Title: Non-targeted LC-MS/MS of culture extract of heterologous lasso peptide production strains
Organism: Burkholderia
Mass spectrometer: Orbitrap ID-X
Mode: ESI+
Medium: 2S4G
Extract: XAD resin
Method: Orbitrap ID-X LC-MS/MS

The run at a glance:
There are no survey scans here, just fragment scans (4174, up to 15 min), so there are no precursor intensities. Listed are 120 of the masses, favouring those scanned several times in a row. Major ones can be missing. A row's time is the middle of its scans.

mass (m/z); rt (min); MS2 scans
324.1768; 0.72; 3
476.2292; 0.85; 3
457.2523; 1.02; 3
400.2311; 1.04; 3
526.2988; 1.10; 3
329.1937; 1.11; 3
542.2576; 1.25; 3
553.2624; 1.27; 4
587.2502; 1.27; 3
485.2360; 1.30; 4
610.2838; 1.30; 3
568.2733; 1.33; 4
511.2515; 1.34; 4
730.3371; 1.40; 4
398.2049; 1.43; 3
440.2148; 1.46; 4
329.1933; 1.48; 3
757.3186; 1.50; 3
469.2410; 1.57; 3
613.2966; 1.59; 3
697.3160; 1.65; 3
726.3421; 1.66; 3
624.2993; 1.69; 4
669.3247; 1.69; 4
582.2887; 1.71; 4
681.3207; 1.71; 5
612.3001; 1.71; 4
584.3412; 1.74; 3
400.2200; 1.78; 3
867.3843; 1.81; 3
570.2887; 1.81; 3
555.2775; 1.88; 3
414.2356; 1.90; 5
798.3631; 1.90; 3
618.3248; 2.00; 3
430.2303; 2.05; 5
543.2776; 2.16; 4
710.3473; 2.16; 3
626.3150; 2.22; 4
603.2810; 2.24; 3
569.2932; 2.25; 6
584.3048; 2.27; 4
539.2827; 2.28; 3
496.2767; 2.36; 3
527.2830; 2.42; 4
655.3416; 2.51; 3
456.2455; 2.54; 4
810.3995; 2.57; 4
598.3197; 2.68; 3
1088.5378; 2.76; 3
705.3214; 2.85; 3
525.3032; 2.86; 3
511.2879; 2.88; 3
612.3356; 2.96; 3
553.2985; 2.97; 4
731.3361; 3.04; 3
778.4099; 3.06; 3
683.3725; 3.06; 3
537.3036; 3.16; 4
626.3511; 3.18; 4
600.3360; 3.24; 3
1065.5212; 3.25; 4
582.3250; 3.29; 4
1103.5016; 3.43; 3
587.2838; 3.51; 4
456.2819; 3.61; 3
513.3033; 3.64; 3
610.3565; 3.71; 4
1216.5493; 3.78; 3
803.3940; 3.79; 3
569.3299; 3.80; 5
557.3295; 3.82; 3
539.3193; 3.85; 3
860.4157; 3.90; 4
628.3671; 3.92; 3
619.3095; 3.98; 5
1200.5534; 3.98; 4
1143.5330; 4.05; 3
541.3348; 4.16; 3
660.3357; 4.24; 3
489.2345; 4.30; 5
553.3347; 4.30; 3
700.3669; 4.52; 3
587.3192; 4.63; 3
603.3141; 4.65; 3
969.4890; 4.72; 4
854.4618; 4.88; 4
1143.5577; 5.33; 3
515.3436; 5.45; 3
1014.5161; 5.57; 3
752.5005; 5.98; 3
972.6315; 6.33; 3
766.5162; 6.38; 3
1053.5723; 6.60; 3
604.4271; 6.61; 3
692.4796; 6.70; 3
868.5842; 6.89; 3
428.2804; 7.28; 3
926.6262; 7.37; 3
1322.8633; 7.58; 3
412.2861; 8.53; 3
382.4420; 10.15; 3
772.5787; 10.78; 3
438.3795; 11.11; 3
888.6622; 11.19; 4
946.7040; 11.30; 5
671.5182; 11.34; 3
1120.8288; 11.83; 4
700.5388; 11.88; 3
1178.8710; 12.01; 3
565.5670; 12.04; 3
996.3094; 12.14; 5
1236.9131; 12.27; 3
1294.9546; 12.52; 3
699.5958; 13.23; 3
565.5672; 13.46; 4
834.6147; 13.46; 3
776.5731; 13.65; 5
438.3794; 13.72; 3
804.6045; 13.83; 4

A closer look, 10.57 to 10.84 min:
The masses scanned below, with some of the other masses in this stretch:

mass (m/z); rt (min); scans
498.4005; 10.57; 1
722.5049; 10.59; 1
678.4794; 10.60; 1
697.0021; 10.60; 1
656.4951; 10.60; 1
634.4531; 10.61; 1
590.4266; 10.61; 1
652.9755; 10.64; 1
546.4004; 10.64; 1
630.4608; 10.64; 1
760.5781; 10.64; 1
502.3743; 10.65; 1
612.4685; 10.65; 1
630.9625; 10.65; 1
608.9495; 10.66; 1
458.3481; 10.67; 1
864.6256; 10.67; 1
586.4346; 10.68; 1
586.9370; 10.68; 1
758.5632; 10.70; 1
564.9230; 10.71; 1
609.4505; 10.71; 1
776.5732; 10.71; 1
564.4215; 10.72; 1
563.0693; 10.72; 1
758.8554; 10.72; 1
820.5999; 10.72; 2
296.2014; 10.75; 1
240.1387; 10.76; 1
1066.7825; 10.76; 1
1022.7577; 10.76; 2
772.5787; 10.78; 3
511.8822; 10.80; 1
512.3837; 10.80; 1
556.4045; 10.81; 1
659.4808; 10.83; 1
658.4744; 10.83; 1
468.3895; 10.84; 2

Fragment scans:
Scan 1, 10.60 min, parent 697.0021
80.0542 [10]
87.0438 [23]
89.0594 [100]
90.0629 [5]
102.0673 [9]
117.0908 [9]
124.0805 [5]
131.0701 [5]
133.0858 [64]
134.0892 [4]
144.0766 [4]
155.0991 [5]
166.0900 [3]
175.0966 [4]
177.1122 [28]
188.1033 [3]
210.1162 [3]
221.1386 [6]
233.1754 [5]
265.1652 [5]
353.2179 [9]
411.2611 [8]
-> Small ions: 133.0858 C6H13O3+, 117.0908 C6H13O2+, 89.0594 C4H9O2+, 87.0438 C4H7O2+. Possible markers: 133.0858 (polyethylene glycol unit), 89.0594 (polyethylene glycol unit). Formula: undetermined. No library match.

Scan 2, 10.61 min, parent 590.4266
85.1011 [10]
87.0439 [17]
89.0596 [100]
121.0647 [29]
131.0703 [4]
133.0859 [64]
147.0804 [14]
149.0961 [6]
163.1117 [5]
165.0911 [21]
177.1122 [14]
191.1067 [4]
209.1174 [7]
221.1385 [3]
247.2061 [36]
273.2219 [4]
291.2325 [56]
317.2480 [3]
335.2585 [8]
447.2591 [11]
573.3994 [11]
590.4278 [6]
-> Tentatively CCCCCCCCCc1ccc(OCCOCCOCCOCCOCCOCCOCCOCCO)cc1 or a related isomer (C31H56O9, [M+NH4]+). Likely class: Phenol ethers.
Candidates for C31H56O9 [M+NH4]+, with the chance of each: CCCCCCCCCc1ccc(OCCOCCOCCOCCOCCOCCOCCOCCO)cc1: 0.30; CCCCCCC(C)(C)c1ccc(OCCOCCOCCOCCOCCOCCOCCOCCO)cc1: 0.20; none of these: 0.50
Peaks: 590.4278 precursor; 573.3994 C31H57O9+ (loss of NH3); 447.2591 C22H39O9+; 291.2325 C19H31O2+; 273.2219 C19H29O+; 247.2061 C17H27O+; 209.1174 C12H17O3+; 165.0911 C10H13O2+; 163.1117 C11H15O+; 149.0961 C10H13O+; 147.0804 C10H11O+; 131.0703 C6H11O3+; 121.0647 C8H9O+; 87.0439 C4H7O2+; 85.1011 C6H13+

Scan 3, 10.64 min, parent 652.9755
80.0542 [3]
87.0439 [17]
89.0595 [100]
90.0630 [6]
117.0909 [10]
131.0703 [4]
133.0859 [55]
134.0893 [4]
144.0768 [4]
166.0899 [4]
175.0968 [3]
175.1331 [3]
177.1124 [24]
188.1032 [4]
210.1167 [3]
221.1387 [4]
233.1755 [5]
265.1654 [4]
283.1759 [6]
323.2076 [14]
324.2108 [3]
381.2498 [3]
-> Small ions: 133.0859 C6H13O3+, 117.0909 C6H13O2+, 89.0595 C4H9O2+, 87.0439 C4H7O2+. Possible markers: 133.0859 (polyethylene glycol unit), 89.0595 (polyethylene glycol unit). Formula: undetermined. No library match.

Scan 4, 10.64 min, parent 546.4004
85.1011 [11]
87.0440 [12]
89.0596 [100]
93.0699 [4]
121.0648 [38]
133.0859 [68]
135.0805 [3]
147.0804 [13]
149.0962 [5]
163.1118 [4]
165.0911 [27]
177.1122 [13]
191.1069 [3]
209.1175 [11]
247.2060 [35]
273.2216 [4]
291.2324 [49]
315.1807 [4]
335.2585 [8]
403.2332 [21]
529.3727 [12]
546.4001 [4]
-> Tentatively CCCCCCCCCc1ccc(OCCOCCOCCOCCOCCOCCOCCO)cc1 or a related isomer (C29H52O8, [M+NH4]+). Likely class: Benzene and substituted derivatives.
Candidates for C29H52O8 [M+NH4]+, with the chance of each: CCCCCCCCCc1ccc(OCCOCCOCCOCCOCCOCCOCCO)cc1: 0.22; CCCCCCC(C)(C)c1ccc(OCCOCCOCCOCCOCCOCCOCCO)cc1: 0.18; none of these: 0.60
Peaks: 546.4001 precursor; 529.3727 C29H53O8+ (loss of NH3); 403.2332 C20H35O8+; 291.2324 C19H31O2+; 247.2060 C17H27O+; 209.1175 C12H17O3+; 165.0911 C10H13O2+; 163.1118 C11H15O+; 149.0962 C10H13O+; 147.0804 C10H11O+; 121.0648 C8H9O+; 87.0440 C4H7O2+; 85.1011 C6H13+

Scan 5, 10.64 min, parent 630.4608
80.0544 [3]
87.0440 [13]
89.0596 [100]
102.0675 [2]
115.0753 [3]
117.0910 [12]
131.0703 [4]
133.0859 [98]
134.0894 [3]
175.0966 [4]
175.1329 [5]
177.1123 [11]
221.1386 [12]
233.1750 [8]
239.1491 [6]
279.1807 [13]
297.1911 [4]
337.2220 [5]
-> Small ions: 133.0859 C6H13O3+, 117.0910 C6H13O2+, 89.0596 C4H9O2+, 87.0440 C4H7O2+. Possible markers: 133.0859 (polyethylene glycol unit), 89.0596 (polyethylene glycol unit). Ranked ion formulas (unconfirmed): C34H64NO9+ 0.12. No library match.

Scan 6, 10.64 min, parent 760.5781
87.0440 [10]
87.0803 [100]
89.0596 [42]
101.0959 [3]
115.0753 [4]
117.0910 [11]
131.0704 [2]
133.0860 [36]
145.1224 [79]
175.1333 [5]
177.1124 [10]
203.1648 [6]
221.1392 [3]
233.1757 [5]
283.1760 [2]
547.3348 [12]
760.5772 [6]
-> Ion C38H82NO13+, likely [M+NH4]+ of C38H78O13; structure open.
Peaks: 760.5772 precursor; 547.3348 C24H51O13+; 233.1757 C12H25O4+; 203.1648 C11H23O3+; 177.1124 C8H17O4+; 175.1333 C9H19O3+; 145.1224 C8H17O2+; 133.0860 C6H13O3+; 117.0910 C6H13O2+; 115.0753 C6H11O2+; 89.0596 C4H9O2+; 87.0803 C5H11O+; 87.0440 C4H7O2+

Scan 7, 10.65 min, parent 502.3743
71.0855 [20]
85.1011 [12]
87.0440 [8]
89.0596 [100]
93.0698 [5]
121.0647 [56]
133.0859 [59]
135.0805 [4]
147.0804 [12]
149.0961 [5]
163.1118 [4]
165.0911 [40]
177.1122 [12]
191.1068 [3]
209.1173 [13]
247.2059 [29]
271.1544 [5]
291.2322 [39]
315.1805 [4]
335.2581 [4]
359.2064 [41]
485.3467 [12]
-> The ion is C27H52NO7+. Likely class: Benzene and substituted derivatives.
Peaks: 485.3467 C27H49O7+ (loss of NH3); 359.2064 C18H31O7+; 315.1805 C16H27O6+; 271.1544 C14H23O5+; 247.2059 C17H27O+; 209.1173 C12H17O3+; 165.0911 C10H13O2+; 149.0961 C10H13O+; 147.0804 C10H11O+; 135.0805 C9H11O+; 121.0647 C8H9O+; 93.0698 C7H9+; 87.0440 C4H7O2+; 85.1011 C6H13+; 71.0855 C5H11+

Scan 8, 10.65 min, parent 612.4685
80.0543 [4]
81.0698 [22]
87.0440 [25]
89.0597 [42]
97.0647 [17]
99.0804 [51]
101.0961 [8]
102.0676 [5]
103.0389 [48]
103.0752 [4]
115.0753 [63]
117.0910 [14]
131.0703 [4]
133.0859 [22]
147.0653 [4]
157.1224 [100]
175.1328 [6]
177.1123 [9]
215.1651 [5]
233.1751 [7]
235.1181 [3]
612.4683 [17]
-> Small ions: 157.1224 C9H17O2+, 133.0859 C6H13O3+, 117.0910 C6H13O2+, 115.0753 C6H11O2+, 103.0389 C4H7O3+, 101.0961 C6H13O+, 99.0804 C6H11O+, 97.0647 C6H9O+, 89.0597 C4H9O2+, 87.0440 C4H7O2+, 81.0698 C6H9+. Possible markers: 133.0859 (polyethylene glycol unit), 89.0597 (polyethylene glycol unit). Ranked ion formulas (unconfirmed): C31H66NO10+ 0.37. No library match.

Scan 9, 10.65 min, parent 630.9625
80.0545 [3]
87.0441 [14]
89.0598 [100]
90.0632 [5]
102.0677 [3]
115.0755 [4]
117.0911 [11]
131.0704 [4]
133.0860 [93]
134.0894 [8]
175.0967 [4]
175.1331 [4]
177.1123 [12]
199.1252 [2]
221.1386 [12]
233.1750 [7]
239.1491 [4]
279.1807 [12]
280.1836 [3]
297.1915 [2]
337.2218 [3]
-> Small ions: 133.0860 C6H13O3+, 117.0911 C6H13O2+, 89.0598 C4H9O2+, 87.0441 C4H7O2+. Possible markers: 133.0860 (polyethylene glycol unit), 89.0598 (polyethylene glycol unit). Formula: undetermined. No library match.

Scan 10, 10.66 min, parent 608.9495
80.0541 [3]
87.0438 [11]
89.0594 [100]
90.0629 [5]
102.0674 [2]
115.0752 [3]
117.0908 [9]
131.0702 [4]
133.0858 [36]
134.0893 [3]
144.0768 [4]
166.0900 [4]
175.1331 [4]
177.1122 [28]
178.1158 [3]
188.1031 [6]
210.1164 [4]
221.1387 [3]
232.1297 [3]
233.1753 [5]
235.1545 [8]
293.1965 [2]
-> Small ions: 133.0858 C6H13O3+, 117.0908 C6H13O2+, 89.0594 C4H9O2+, 87.0438 C4H7O2+. Possible markers: 133.0858 (polyethylene glycol unit), 89.0594 (polyethylene glycol unit). Formula: undetermined. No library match.

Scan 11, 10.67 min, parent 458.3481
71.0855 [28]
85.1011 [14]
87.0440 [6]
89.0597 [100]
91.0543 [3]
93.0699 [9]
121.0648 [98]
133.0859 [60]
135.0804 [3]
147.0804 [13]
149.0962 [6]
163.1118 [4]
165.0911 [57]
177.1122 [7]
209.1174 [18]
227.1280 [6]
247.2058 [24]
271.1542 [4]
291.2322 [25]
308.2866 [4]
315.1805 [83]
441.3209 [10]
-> Ion C25H48NO6+, likely [M+NH4]+ of C25H44O6; structure open. Likely class: Benzene and substituted derivatives.
Candidates for C25H44O6 [M+NH4]+, with the chance of each: CCCCCCC(C)(C)c1ccc(OCCOCCOCCOCCOCCO)cc1: 0.28; CCCCCCCCCc1ccc(OCCOCCOCCOCCOCCO)cc1: 0.14; none of these: 0.58
Peaks: 441.3209 C25H45O6+ (loss of NH3); 315.1805 C16H27O6+; 271.1542 C14H23O5+; 247.2058 C17H27O+; 227.1280 C12H19O4+; 209.1174 C12H17O3+; 165.0911 C10H13O2+; 149.0962 C10H13O+; 147.0804 C10H11O+; 121.0648 C8H9O+; 93.0699 C7H9+; 87.0440 C4H7O2+; 85.1011 C6H13+; 71.0855 C5H11+

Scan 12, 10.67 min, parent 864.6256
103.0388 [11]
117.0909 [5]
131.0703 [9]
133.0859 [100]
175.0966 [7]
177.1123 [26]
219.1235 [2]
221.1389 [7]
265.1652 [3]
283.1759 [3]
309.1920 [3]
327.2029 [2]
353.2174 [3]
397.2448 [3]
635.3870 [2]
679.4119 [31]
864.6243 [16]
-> Ion C42H90NO16+, likely [M+NH4]+ of C42H86O16; structure open.
Candidates for C42H86O16 [M+NH4]+, with the chance of each: CCCCCCCCCCCCOCCOCCOCCOCCOCCOCCOCCOCCOCCOCCOCCOCCOCCOCCOCCO: 0.50; none of these: 0.50
Peaks: 864.6243 precursor; 679.4119 C30H63O16+; 221.1389 C10H21O5+; 177.1123 C8H17O4+; 175.0966 C8H15O4+; 133.0859 C6H13O3+; 131.0703 C6H11O3+; 117.0909 C6H13O2+; 103.0388 C4H7O3+

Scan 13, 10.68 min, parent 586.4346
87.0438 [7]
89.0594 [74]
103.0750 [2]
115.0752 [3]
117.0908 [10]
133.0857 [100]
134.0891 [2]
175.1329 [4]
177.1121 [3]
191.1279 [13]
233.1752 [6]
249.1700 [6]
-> Small ions: 133.0857 C6H13O3+, 89.0594 C4H9O2+, 87.0438 C4H7O2+. Possible markers: 133.0857 (polyethylene glycol unit), 89.0594 (polyethylene glycol unit). Ranked ion formulas (unconfirmed): C32H60NO8+ 0.16. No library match.

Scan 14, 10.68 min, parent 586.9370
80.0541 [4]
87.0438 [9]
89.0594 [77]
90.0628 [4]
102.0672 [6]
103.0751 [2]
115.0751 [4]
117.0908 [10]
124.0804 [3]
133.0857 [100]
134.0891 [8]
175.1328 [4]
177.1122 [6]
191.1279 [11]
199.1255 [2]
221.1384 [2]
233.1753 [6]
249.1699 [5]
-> Small ions: 133.0857 C6H13O3+, 89.0594 C4H9O2+, 87.0438 C4H7O2+. Possible markers: 133.0857 (polyethylene glycol unit), 89.0594 (polyethylene glycol unit). Formula: undetermined. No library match.

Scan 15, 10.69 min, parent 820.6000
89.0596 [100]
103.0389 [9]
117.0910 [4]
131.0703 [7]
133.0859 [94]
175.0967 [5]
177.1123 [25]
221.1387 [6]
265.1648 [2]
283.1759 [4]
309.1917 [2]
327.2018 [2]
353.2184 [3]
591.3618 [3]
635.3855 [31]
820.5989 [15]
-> Small ions: 133.0859 C6H13O3+, 131.0703 C6H11O3+, 103.0389 C4H7O3+, 89.0596 C4H9O2+. Possible markers: 133.0859 (polyethylene glycol unit), 89.0596 (polyethylene glycol unit). Formula: undetermined. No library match.

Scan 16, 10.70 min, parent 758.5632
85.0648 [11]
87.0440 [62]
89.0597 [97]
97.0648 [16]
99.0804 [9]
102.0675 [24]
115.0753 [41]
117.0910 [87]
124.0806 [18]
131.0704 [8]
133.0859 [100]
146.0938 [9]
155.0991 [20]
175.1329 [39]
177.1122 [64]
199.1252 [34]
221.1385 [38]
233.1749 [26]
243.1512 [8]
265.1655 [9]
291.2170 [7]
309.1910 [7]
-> Small ions: 133.0859 C6H13O3+, 131.0704 C6H11O3+, 117.0910 C6H13O2+, 115.0753 C6H11O2+, 99.0804 C6H11O+, 97.0648 C6H9O+, 89.0597 C4H9O2+, 87.0440 C4H7O2+, 85.0648 C5H9O+. Possible markers: 133.0859 (polyethylene glycol unit), 89.0597 (polyethylene glycol unit). Formula: undetermined. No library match.

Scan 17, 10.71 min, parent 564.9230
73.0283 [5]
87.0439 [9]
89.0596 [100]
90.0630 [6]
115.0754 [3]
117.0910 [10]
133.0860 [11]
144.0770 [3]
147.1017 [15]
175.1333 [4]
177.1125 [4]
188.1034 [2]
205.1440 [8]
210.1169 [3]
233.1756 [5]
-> Small ions: 147.1017 C7H15O3+, 133.0860 C6H13O3+, 117.0910 C6H13O2+, 89.0596 C4H9O2+, 87.0439 C4H7O2+, 73.0283 C3H5O2+. Possible markers: 89.0596 (polyethylene glycol unit). Formula: undetermined. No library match.

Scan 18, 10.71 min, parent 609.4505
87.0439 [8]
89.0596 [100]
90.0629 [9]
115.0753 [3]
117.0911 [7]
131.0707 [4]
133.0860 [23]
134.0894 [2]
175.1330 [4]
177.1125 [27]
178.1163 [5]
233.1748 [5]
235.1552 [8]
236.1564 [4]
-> Tentative composition C37H62NaO5+. This ion alone may not settle the call.
Peaks: 233.1748 C12H25O4+; 175.1330 C9H19O3+; 131.0707 C6H11O3+; 117.0911 C6H13O2+; 87.0439 C4H7O2+

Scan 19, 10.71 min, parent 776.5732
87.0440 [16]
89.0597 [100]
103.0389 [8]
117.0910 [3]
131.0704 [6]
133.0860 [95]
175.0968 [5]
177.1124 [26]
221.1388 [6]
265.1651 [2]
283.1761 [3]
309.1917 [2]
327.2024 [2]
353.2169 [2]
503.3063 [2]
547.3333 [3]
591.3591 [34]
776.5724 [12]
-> Tentative composition C38H82NO14+. Likely class: Organooxygen compounds.
Candidates for C38H78O14 [M+NH4]+, with the chance of each: CCCCCCCCCCCCOCCOCCOCCOCCOCCOCCOCCOCCOCCOCCOCCOCCOCCO: 0.42; none of these: 0.58
Peaks: 776.5724 precursor; 591.3591 C26H55O14+; 221.1388 C10H21O5+; 177.1124 C8H17O4+; 175.0968 C8H15O4+; 133.0860 C6H13O3+; 131.0704 C6H11O3+; 103.0389 C4H7O3+; 89.0597 C4H9O2+; 87.0440 C4H7O2+

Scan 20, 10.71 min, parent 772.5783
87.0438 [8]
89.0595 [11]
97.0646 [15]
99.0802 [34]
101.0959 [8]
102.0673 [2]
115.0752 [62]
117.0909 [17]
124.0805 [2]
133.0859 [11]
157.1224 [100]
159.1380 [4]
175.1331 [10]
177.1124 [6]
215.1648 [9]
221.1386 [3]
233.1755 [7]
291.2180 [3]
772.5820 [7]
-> Tentative composition C39H82NO13+.
Candidates for C39H78O13 [M+NH4]+, with the chance of each: C=CCOCC(C)OCC(C)OCC(C)OCC(C)OCC(C)OCC(C)OCC(C)OCC(C)OCC(C)OCC(C)OCC(C)OCC(C)O (in silico): 0.09; C=CCOC(C)COC(C)COC(C)COC(C)COC(C)COC(C)COC(C)COC(C)COC(C)COC(C)COC(C)COC(C)CO (in silico): 0.04; none of these: 0.87
Peaks: 772.5820 precursor; 233.1755 C12H25O4+; 215.1648 C12H23O3+; 177.1124 C8H17O4+; 175.1331 C9H19O3+; 159.1380 C9H19O2+; 157.1224 C9H17O2+; 133.0859 C6H13O3+; 117.0909 C6H13O2+; 115.0752 C6H11O2+; 101.0959 C6H13O+; 99.0802 C6H11O+; 97.0646 C6H9O+; 89.0595 C4H9O2+; 87.0438 C4H7O2+

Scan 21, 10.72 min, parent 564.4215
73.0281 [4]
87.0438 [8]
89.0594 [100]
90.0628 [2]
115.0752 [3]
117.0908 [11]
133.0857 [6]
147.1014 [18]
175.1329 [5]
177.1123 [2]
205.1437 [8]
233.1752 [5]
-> Small ions: 147.1014 C7H15O3+, 133.0857 C6H13O3+, 89.0594 C4H9O2+, 87.0438 C4H7O2+. Possible markers: 89.0594 (polyethylene glycol unit). Ranked ion formulas (unconfirmed): C28H58N3O8+ 0.18. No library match.

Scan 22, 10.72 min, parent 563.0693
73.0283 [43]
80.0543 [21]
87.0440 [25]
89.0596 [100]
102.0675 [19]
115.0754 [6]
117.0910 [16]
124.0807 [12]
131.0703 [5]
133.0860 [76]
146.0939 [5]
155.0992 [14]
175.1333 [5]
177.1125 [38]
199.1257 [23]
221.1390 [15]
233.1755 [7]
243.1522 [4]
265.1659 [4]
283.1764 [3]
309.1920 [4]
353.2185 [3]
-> Small ions: 133.0860 C6H13O3+, 117.0910 C6H13O2+, 115.0754 C6H11O2+, 89.0596 C4H9O2+, 87.0440 C4H7O2+, 73.0283 C3H5O2+. Possible markers: 133.0860 (polyethylene glycol unit), 89.0596 (polyethylene glycol unit). Formula: undetermined. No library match.

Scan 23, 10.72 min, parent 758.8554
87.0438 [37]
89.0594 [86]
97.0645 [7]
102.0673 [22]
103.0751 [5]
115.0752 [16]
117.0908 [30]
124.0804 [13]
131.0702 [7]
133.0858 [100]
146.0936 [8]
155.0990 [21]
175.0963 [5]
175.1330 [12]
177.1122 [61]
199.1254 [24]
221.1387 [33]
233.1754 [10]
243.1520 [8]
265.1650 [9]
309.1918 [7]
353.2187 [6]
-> Small ions: 133.0858 C6H13O3+, 131.0702 C6H11O3+, 117.0908 C6H13O2+, 115.0752 C6H11O2+, 89.0594 C4H9O2+, 87.0438 C4H7O2+. Possible markers: 133.0858 (polyethylene glycol unit), 89.0594 (polyethylene glycol unit). Formula: undetermined. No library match.

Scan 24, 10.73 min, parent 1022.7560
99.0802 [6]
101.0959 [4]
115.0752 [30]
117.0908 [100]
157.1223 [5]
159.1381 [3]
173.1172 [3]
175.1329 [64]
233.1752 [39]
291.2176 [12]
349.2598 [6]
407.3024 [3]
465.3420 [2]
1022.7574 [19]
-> Tentatively CC(O)COC(C)COC(C)COC(C)COC(C)COC(C)COC(C)COC(C)COC(C)COC(C)COC(C)COC(C)COC(C)COC(C)COC(C)COC(C)COC(C)CO (C51H104O18, [M+NH4]+).
Candidates for C51H104O18 [M+NH4]+, with the chance of each: CC(O)COC(C)COC(C)COC(C)COC(C)COC(C)COC(C)COC(C)COC(C)COC(C)COC(C)COC(C)COC(C)COC(C)COC(C)COC(C)COC(C)CO: 0.59; none of these: 0.41
Peaks: 1022.7574 precursor; 349.2598 C18H37O6+; 291.2176 C15H31O5+; 233.1752 C12H25O4+; 175.1329 C9H19O3+; 157.1223 C9H17O2+; 117.0908 C6H13O2+; 115.0752 C6H11O2+; 101.0959 C6H13O+; 99.0802 C6H11O+

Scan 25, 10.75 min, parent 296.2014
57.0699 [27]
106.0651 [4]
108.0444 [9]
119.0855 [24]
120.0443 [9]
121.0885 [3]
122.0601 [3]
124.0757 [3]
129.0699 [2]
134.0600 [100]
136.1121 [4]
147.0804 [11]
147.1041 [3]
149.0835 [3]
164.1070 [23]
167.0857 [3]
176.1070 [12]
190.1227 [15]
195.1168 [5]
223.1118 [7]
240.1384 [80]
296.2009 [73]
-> The ion is C20H26NO+.
Peaks: 296.2009 precursor; 240.1384 C16H18NO+ (loss of C4H8); 223.1118 C16H15O+ (loss of C4H11N); 195.1168 C15H15+; 190.1227 C12H16NO+; 176.1070 C11H14NO+; 164.1070 C10H14NO+; 147.0804 C10H11O+; 136.1121 C9H14N+; 134.0600 C8H8NO+; 120.0443 C7H6NO+; 119.0855 C9H11+; 108.0444 C6H6NO+; 106.0651 C7H8N+; 57.0699 C4H9+

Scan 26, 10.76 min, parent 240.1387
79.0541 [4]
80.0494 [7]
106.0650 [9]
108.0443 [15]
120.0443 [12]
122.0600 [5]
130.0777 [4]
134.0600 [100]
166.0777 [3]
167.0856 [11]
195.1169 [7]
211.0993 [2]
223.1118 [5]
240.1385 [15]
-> The ion is C16H18NO+.
Peaks: 240.1385 precursor; 223.1118 C16H15O+ (loss of NH3); 195.1169 C15H15+ (loss of CH3NO); 167.0856 C13H11+ (loss of C3H7NO); 134.0600 C8H8NO+; 122.0600 C7H8NO+; 120.0443 C7H6NO+; 108.0443 C6H6NO+; 106.0650 C7H8N+; 80.0494 C5H6N+; 79.0541 C6H7+

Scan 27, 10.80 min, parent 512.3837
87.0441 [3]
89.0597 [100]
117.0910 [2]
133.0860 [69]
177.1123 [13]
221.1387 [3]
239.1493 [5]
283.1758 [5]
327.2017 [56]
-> Small ions: 133.0860 C6H13O3+, 89.0597 C4H9O2+. Possible markers: 133.0860 (polyethylene glycol unit), 89.0597 (polyethylene glycol unit). Formula: undetermined. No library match.

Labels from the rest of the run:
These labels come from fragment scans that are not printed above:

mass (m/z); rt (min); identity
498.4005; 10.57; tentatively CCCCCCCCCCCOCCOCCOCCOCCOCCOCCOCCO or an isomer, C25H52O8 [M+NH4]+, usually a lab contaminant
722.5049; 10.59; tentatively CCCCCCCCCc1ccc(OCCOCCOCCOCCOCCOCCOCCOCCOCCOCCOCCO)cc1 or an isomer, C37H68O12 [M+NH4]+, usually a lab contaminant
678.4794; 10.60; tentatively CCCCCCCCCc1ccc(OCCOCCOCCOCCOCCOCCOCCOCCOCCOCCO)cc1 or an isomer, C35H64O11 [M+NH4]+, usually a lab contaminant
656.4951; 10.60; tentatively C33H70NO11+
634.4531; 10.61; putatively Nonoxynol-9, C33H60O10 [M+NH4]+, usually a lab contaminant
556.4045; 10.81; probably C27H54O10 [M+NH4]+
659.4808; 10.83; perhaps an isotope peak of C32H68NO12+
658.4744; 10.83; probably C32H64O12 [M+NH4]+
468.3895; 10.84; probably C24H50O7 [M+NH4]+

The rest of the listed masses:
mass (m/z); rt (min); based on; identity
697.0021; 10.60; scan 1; no label
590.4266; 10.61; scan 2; tentatively CCCCCCCCCc1ccc(OCCOCCOCCOCCOCCOCCOCCOCCO)cc1 or an isomer, C31H56O9 [M+NH4]+, usually a lab contaminant
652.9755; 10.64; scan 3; no label
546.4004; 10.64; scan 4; tentatively CCCCCCCCCc1ccc(OCCOCCOCCOCCOCCOCCOCCO)cc1 or an isomer, C29H52O8 [M+NH4]+, usually a lab contaminant
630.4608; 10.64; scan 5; no label
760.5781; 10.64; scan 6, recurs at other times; probably C38H78O13 [M+NH4]+ (perhaps background, or a peak's tail)
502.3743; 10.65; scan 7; C27H52NO7+
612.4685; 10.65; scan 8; no label
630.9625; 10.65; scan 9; no label
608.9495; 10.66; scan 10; no label
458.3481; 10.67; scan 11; probably C25H44O6 [M+NH4]+
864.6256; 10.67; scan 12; probably C42H86O16 [M+NH4]+
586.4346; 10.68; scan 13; no label
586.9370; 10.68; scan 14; no label
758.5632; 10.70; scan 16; no label
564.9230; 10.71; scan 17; no label
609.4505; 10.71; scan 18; tentatively C37H62NaO5+
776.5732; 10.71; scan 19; tentatively C38H82NO14+
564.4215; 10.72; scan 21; no label
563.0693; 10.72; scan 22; no label
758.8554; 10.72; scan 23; no label
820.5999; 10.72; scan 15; no label
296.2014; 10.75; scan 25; C20H26NO+
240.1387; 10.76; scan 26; C16H18NO+
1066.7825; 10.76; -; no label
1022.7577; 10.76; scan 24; tentatively CC(O)COC(C)COC(C)COC(C)COC(C)COC(C)COC(C)COC(C)COC(C)COC(C)COC(C)COC(C)COC(C)COC(C)COC(C)COC(C)COC(C)CO, C51H104O18 [M+NH4]+, usually a lab contaminant
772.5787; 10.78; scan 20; tentatively C39H82NO13+
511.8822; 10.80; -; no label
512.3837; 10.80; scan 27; no label